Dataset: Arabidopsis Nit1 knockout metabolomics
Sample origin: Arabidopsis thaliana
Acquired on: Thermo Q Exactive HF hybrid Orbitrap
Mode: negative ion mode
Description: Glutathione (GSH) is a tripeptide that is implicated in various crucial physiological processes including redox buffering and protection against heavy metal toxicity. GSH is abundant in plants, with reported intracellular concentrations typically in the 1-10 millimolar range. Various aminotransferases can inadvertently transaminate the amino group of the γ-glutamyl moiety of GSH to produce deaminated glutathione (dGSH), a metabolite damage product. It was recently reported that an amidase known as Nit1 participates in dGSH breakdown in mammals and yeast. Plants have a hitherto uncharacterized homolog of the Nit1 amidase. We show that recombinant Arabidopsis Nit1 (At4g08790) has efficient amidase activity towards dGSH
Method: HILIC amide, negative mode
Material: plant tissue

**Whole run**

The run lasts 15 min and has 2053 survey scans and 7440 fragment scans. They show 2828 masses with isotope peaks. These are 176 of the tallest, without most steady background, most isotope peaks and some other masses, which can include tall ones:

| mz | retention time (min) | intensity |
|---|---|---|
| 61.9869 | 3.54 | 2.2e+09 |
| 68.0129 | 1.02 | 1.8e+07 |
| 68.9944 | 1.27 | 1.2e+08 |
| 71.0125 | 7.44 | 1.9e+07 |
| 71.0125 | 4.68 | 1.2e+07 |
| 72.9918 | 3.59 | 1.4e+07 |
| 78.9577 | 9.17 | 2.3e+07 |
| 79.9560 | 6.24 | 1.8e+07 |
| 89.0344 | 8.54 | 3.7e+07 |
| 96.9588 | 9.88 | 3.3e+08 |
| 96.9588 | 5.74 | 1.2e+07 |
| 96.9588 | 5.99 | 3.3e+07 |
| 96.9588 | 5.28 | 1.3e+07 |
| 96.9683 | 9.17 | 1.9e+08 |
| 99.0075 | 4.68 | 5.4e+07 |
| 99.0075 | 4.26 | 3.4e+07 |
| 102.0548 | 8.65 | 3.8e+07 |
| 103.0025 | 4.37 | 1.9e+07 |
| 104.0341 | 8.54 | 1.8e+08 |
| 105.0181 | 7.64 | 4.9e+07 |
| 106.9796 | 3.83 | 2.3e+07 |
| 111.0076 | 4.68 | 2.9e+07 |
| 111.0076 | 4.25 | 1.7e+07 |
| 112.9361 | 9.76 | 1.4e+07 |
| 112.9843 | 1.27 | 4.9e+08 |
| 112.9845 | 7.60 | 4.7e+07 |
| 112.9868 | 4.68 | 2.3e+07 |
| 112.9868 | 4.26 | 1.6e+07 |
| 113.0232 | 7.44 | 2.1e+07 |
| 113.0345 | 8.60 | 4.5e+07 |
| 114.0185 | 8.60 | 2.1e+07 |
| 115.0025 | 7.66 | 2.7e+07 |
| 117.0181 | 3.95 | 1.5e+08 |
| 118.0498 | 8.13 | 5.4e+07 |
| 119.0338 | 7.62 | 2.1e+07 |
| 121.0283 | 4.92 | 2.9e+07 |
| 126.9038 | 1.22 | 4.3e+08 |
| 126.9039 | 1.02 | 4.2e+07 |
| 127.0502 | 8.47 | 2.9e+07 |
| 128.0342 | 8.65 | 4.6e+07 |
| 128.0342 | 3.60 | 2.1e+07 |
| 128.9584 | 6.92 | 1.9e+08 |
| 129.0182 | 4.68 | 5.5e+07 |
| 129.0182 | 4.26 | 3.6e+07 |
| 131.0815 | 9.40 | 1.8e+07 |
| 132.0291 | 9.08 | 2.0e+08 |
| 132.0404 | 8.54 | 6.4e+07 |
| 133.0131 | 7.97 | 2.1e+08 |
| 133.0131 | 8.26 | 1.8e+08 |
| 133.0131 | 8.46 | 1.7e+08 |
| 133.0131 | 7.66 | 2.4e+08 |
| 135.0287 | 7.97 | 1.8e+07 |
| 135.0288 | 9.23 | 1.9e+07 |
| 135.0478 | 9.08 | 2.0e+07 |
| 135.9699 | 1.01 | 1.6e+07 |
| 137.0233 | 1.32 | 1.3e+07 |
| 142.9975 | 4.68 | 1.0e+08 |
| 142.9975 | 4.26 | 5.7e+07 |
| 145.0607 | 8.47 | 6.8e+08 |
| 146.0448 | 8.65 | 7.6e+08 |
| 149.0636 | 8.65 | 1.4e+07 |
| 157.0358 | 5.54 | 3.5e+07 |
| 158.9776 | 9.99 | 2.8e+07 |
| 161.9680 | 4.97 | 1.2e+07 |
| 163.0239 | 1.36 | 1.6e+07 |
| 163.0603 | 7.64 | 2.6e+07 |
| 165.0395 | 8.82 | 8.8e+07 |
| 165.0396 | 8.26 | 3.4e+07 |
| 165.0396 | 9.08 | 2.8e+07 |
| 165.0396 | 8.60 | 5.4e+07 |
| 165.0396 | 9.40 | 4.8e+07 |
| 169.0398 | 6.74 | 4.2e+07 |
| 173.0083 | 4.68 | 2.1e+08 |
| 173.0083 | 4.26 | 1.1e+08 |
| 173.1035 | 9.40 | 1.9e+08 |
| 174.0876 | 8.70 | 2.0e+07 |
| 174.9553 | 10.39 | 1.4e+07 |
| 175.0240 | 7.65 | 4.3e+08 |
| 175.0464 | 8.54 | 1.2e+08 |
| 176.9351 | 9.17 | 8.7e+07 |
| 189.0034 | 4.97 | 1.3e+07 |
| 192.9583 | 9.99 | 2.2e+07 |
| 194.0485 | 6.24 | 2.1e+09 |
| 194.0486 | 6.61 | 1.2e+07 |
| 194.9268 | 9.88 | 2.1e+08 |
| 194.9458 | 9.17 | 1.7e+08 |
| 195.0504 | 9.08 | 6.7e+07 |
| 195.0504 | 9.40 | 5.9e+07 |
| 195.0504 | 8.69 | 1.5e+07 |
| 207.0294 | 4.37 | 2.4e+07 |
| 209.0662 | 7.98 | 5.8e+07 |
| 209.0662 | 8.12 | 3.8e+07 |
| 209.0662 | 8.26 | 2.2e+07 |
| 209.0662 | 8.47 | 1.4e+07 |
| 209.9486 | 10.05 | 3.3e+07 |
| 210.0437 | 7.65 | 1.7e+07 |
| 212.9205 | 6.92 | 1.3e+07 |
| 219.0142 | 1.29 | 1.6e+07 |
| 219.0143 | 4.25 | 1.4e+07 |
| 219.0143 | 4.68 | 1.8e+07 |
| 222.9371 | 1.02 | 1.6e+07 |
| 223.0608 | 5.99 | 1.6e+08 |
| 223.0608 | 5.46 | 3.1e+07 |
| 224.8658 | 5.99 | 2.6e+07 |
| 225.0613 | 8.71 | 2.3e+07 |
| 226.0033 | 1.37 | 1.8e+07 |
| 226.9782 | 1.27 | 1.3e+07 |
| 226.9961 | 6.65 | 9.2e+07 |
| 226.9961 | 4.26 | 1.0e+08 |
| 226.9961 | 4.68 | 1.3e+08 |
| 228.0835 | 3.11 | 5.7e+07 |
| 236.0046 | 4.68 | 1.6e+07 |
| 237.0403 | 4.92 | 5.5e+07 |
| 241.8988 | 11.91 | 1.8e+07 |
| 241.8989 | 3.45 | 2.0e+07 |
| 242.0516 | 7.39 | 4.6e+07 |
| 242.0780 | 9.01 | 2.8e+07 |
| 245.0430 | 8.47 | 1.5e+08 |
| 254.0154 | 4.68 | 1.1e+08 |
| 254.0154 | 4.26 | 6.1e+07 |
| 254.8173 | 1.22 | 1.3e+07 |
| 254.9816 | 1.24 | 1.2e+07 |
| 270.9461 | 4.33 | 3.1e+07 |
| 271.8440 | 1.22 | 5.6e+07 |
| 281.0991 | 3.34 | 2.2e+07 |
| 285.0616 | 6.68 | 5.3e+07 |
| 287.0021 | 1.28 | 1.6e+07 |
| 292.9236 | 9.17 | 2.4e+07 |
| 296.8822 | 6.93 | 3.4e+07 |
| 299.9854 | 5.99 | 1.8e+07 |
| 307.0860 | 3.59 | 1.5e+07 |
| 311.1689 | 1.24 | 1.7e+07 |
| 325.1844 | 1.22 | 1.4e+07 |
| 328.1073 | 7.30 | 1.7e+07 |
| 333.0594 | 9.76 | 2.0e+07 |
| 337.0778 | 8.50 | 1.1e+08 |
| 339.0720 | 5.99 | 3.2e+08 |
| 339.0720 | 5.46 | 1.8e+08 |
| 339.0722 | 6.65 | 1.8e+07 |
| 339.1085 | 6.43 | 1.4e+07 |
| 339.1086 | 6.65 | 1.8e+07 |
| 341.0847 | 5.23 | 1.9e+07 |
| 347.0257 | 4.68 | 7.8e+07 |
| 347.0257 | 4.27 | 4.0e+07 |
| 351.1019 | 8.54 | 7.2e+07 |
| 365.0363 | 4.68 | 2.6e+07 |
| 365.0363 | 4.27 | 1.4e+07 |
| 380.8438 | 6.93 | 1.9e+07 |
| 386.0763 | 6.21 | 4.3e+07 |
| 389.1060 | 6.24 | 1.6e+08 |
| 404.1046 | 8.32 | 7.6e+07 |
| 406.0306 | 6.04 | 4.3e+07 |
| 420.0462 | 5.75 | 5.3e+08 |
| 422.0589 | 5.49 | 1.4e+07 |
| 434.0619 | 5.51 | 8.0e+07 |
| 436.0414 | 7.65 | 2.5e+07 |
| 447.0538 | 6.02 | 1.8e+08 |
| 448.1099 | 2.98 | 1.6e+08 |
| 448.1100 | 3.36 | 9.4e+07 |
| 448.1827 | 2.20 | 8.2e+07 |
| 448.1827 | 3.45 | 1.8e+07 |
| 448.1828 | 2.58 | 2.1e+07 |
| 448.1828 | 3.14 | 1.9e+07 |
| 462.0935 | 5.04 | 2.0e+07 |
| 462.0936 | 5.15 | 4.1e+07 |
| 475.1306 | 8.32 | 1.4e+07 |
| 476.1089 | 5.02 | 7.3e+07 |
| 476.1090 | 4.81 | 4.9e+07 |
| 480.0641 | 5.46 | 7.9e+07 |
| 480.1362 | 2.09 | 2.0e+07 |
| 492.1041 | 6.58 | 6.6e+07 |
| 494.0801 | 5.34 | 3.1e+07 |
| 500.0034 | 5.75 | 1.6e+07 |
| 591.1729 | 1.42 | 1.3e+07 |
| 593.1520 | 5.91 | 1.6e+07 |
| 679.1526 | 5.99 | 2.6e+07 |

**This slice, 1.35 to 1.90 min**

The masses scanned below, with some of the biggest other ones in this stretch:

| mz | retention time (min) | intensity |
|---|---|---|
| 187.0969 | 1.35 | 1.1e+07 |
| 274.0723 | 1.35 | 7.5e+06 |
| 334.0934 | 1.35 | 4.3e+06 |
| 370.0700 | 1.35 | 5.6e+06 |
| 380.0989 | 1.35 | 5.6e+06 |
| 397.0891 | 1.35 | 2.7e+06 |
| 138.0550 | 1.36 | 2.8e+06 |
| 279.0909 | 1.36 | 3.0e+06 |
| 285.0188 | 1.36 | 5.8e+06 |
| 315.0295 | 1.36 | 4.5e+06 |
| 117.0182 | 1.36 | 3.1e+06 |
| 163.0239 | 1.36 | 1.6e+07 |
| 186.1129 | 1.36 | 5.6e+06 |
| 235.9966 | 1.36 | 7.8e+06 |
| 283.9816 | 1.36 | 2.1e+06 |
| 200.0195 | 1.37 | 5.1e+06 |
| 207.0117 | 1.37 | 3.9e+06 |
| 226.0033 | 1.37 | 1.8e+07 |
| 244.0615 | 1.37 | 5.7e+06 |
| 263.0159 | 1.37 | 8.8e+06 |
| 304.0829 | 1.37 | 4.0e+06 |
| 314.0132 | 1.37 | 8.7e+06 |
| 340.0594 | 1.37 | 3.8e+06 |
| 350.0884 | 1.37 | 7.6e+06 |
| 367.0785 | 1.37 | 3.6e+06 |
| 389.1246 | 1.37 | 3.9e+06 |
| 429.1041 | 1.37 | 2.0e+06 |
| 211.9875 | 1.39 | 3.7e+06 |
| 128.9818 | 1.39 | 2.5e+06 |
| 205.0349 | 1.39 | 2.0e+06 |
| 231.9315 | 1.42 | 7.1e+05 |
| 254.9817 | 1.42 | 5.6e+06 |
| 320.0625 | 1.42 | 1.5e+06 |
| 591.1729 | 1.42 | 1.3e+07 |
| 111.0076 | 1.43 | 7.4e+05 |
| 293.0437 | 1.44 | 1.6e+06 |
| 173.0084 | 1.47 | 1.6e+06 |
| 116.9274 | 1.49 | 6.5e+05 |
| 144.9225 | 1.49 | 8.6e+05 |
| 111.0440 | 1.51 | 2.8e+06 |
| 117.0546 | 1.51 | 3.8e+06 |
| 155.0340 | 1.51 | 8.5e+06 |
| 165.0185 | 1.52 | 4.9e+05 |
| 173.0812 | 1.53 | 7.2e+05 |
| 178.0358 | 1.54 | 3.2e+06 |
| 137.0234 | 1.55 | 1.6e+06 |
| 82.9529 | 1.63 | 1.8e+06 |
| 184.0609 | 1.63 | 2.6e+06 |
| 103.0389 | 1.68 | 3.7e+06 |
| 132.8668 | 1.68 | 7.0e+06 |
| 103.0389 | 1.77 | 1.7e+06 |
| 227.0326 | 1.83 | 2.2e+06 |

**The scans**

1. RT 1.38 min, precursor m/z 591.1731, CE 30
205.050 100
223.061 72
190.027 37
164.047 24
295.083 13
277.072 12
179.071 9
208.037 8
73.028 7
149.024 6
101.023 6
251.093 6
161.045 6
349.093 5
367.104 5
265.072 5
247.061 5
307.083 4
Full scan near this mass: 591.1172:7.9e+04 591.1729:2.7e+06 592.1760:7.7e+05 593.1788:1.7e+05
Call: Composition C28H31O14-; not identified further.

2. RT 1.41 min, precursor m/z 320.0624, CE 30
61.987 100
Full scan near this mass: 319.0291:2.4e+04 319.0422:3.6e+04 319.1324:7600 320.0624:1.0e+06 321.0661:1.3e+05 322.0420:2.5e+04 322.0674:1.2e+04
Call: Best ion formula, uncertain: C11H14NO10-. This scan alone may not settle the call. (p = 0.73)

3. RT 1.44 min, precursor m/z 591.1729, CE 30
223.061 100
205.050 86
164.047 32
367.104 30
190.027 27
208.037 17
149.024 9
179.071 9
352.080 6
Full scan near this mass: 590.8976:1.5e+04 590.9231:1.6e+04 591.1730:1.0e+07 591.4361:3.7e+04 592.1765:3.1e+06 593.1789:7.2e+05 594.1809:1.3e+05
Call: Composition C28H31O14-; not identified further.

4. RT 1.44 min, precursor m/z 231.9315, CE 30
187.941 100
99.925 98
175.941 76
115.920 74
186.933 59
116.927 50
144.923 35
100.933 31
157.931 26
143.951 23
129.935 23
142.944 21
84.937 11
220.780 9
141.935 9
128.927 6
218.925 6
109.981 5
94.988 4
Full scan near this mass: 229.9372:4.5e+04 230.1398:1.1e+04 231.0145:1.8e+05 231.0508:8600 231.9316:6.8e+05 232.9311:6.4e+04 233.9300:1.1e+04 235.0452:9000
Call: Reads as inorganic or metal-containing ion. (p = 0.80)

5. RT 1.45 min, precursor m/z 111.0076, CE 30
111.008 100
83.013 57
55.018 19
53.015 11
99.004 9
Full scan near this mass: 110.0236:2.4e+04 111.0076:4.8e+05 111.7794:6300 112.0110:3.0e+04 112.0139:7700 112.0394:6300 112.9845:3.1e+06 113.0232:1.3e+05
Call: Likely formula C5H4O3 ([M-H]-, ion C5H3O3-). (p = 0.88).
Possible structures for C5H4O3 [M-H]- (probability):
3-hydroxy-2H-pyran-2-one, O=c1occcc1O (7%)
3-Hydroxy-4H-pyran-4-one, O=c1ccocc1O (4%)
not listed (89%)
Fragment ions:
m/z 111.008 C5H3O3- precursor
m/z 83.013 C4H3O2-
m/z 55.018 C3H3O-

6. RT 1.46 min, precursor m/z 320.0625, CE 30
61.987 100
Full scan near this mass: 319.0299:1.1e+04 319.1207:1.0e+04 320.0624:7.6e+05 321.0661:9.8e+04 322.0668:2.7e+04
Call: Best ion formula, uncertain: C11H14NO10-. This scan alone may not settle the call. (p = 0.73)

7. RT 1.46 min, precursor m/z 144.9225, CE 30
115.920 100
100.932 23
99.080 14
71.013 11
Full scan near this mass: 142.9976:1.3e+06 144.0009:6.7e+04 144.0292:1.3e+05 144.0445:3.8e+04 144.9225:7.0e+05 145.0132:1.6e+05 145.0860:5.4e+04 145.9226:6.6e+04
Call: Reads as inorganic or metal-containing ion. (p = 0.80)

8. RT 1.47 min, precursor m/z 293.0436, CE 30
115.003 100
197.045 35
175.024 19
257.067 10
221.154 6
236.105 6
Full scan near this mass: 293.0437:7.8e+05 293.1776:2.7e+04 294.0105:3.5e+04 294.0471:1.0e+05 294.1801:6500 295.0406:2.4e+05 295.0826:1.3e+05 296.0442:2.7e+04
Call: Tentative formulas, best first: C10H14O8P-, score 0.58; C11H14ClO7-, score 0.31. The first would be C10H15O8P as [M-H]-. Assuming C10H14O8P-: assigned product ions: 197.045 C9H9O5-, 115.003 C4H3O4-.

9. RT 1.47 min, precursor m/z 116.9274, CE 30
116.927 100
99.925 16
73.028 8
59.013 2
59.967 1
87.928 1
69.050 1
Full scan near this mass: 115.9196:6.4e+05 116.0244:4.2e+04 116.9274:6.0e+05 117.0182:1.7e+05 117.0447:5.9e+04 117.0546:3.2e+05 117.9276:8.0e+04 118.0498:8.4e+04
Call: No confident match or formula. The spectrum may be mixed.

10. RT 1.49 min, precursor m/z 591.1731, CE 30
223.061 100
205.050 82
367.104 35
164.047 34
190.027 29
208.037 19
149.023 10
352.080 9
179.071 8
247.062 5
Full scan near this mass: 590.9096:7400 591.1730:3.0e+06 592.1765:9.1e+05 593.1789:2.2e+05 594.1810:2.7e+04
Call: Composition C28H31O14-; not identified further. This scan alone may not settle the call.

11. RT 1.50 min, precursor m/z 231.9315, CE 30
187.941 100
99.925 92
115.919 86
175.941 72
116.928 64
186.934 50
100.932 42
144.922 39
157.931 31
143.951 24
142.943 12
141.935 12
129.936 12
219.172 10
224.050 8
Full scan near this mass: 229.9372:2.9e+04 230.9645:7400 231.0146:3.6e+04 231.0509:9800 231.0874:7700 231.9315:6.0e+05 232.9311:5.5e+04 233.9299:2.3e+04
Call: Reads as inorganic or metal-containing ion. (p = 0.80)

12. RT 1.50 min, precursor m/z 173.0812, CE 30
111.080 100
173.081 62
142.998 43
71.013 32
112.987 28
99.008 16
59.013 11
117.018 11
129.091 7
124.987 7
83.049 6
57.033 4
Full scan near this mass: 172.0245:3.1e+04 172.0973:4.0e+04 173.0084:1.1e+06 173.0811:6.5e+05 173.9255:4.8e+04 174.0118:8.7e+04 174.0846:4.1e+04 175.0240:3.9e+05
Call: Likely formula C8H14O4 ([M-H]-, ion C8H13O4-). (p = 0.88) The spectrum may be mixed.
Possible structures for C8H14O4 [M-H]- (probability):
Suberic acid, O=C(O)CCCCCCC(=O)O (22%)
2,4-dimethyladipic acid, CC(CC(=O)O)CC(C)C(=O)O (7%)
not listed (71%)
Fragment ions:
m/z 173.081 C8H13O4- precursor
m/z 129.091 C7H13O2-
m/z 117.018 C4H5O4-
m/z 111.080 C7H11O-
m/z 99.008 C4H3O3-
m/z 83.049 C5H7O-
m/z 71.013 C3H3O2-
m/z 59.013 C2H3O2-
m/z 57.033 C3H5O-

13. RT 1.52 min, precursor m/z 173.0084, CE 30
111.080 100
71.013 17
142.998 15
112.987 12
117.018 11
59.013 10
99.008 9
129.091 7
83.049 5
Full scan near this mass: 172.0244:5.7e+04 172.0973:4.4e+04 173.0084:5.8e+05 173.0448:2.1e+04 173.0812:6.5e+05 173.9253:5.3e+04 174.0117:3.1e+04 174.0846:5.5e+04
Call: Composition C6H5O6-; not identified further. The spectrum may be mixed.

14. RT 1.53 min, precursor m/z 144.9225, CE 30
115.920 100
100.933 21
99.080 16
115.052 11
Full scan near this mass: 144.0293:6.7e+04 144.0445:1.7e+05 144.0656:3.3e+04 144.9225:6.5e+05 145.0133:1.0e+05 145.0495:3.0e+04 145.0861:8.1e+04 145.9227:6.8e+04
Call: Reads as inorganic or metal-containing ion. (p = 0.80)

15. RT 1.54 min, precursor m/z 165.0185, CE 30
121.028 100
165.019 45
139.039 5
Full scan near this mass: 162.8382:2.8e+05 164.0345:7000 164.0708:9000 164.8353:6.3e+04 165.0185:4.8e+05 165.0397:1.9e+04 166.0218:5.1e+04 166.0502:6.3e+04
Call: Likely formula C8H6O4 ([M-H]-, ion C8H5O4-). This scan alone may not settle the call. (p = 0.90).
Fragment ions:
m/z 165.019 C8H5O4- precursor
m/z 121.028 C7H5O2-

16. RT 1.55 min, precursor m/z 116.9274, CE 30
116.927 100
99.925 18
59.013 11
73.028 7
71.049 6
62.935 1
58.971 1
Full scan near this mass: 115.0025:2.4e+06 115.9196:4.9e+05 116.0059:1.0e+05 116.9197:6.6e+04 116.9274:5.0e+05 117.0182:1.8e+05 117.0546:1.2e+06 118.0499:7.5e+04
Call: Unknown. The spectrum may be mixed.

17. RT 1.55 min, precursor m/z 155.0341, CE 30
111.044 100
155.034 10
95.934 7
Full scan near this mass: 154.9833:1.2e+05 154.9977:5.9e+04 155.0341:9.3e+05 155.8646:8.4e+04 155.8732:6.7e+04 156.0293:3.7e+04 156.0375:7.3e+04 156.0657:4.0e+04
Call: Best ion formula, uncertain: C7H7O4-. This ion alone may not settle the call. (p = 0.83).
Fragment ions:
m/z 155.034 C7H7O4- precursor
m/z 111.044 C6H7O2-

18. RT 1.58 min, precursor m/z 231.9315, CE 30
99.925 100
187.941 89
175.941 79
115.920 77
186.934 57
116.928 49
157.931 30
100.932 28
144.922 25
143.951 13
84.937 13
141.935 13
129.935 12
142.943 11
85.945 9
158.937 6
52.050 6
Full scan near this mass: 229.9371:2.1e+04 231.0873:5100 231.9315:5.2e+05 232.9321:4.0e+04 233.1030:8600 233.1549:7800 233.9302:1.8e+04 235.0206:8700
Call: Reads as inorganic or metal-containing ion. (p = 0.80)

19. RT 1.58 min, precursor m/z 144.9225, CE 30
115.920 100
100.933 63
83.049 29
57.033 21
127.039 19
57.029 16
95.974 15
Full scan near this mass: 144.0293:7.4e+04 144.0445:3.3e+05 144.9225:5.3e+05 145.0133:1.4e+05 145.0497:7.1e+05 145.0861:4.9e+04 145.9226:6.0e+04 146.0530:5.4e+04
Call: Reads as inorganic or metal-containing ion. (p = 0.80) The spectrum may be mixed.

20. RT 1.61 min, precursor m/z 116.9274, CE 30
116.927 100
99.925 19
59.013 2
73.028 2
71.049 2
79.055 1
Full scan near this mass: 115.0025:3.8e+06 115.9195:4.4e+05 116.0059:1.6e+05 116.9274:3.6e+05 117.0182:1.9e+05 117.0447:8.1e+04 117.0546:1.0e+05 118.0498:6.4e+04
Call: Unassigned. The spectrum may be mixed.

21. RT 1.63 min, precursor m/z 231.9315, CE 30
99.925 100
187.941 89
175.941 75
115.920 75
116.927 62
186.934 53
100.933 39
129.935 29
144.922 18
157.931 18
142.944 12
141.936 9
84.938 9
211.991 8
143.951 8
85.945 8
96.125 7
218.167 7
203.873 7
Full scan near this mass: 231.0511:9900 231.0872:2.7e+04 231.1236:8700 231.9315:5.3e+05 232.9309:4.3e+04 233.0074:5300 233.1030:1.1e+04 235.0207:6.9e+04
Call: Reads as inorganic or metal-containing ion. (p = 0.80)

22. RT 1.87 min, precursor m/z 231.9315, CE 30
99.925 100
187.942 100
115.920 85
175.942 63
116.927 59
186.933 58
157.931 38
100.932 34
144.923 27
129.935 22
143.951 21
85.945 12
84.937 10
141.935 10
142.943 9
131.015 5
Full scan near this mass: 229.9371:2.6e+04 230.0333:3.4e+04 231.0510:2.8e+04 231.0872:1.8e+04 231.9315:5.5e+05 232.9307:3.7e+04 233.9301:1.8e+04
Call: Reads as inorganic or metal-containing ion. (p = 0.80)

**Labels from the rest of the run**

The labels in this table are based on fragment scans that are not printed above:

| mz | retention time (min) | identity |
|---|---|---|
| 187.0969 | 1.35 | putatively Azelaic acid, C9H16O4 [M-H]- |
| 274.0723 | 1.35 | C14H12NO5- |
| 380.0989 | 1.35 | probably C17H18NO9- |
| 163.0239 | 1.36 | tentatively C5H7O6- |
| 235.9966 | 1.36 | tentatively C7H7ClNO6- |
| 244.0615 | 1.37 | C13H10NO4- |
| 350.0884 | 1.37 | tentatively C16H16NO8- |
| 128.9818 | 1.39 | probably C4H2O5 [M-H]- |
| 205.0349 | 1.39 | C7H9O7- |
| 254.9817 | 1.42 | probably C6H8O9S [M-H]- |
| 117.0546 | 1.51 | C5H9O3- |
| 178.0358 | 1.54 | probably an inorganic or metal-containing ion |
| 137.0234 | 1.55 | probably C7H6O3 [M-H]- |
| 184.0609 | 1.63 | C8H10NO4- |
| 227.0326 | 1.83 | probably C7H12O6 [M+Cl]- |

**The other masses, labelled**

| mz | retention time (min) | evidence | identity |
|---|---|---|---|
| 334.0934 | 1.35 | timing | probably [M-H]- of the molecule that gives 380.0989 (C16H17NO7) |
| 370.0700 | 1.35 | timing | probably [M+Cl]- of the molecule that gives 380.0989 (C16H17NO7) |
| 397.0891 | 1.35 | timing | probably [M+NO3]- of the molecule that gives 380.0989 (C16H17NO7) |
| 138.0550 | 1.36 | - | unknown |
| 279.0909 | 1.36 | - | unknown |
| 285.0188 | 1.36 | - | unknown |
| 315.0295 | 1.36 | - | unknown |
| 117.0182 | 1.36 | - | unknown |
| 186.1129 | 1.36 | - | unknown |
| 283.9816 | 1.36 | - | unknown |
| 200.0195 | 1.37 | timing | probably [M-H]- of the molecule that gives 235.9966 (tentatively C7H7NO6) |
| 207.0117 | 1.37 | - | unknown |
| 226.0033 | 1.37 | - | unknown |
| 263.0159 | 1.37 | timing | probably [M+NO3]- of the molecule that gives 235.9966 (tentatively C7H7NO6) |
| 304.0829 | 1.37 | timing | probably [M-H]- of the molecule that gives 350.0884 (tentatively C15H15NO6) |
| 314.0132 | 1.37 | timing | probably [M+CF3COO]- of the molecule that gives 235.9966 (tentatively C7H7NO6) |
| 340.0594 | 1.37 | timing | probably [M+Cl]- of the molecule that gives 350.0884 (tentatively C15H15NO6) |
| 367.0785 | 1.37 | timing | probably [M+NO3]- of the molecule that gives 350.0884 (tentatively C15H15NO6) |
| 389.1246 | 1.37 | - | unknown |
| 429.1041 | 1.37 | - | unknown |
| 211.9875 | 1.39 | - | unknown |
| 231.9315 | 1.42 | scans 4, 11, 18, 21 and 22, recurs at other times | probably an inorganic or metal-containing ion (perhaps background, or a peak's tail) |
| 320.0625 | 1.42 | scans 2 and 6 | tentatively C11H14NO10- |
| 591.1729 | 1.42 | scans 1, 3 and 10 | probably C28H31O14- |
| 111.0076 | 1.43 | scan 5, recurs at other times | probably C5H4O3 [M-H]- (perhaps background, or a peak's tail) |
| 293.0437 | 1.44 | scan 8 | unknown |
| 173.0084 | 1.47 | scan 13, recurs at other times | probably C6H5O6- (the spectrum may be mixed) (perhaps background, or a peak's tail) |
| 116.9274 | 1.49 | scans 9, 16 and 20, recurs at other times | unknown (perhaps background, or a peak's tail) |
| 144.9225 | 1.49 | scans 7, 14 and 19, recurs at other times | probably an inorganic or metal-containing ion (perhaps background, or a peak's tail) |
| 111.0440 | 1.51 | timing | probably an in-source fragment of the molecule that gives 155.0340 (tentatively C7H7O4-) |
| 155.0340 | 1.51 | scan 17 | tentatively C7H7O4- |
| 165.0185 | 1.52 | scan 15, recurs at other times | probably C8H6O4 [M-H]- (perhaps background, or a peak's tail) |
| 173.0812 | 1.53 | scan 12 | probably C8H14O4 [M-H]- (the spectrum may be mixed) |
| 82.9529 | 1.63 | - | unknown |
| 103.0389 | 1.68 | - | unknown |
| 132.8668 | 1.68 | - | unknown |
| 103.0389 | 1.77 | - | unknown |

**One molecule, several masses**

- At 1.35 min, 4 masses probably come from one molecule, C16H17NO7: 380.0989 [M+HCOO]-, 334.0934 [M-H]-, 370.0700 [M+Cl]- and 397.0891 [M+NO3]-.
- At 1.36 min, 4 masses probably come from one molecule, C7H7NO6: 235.9966 [M+Cl]-, 200.0195 [M-H]-, 263.0159 [M+NO3]- and 314.0132 [M+CF3COO]-.
- At 1.37 min, 4 masses probably come from one molecule, C15H15NO6: 350.0884 [M+HCOO]-, 304.0829 [M-H]-, 340.0594 [M+Cl]- and 367.0785 [M+NO3]-.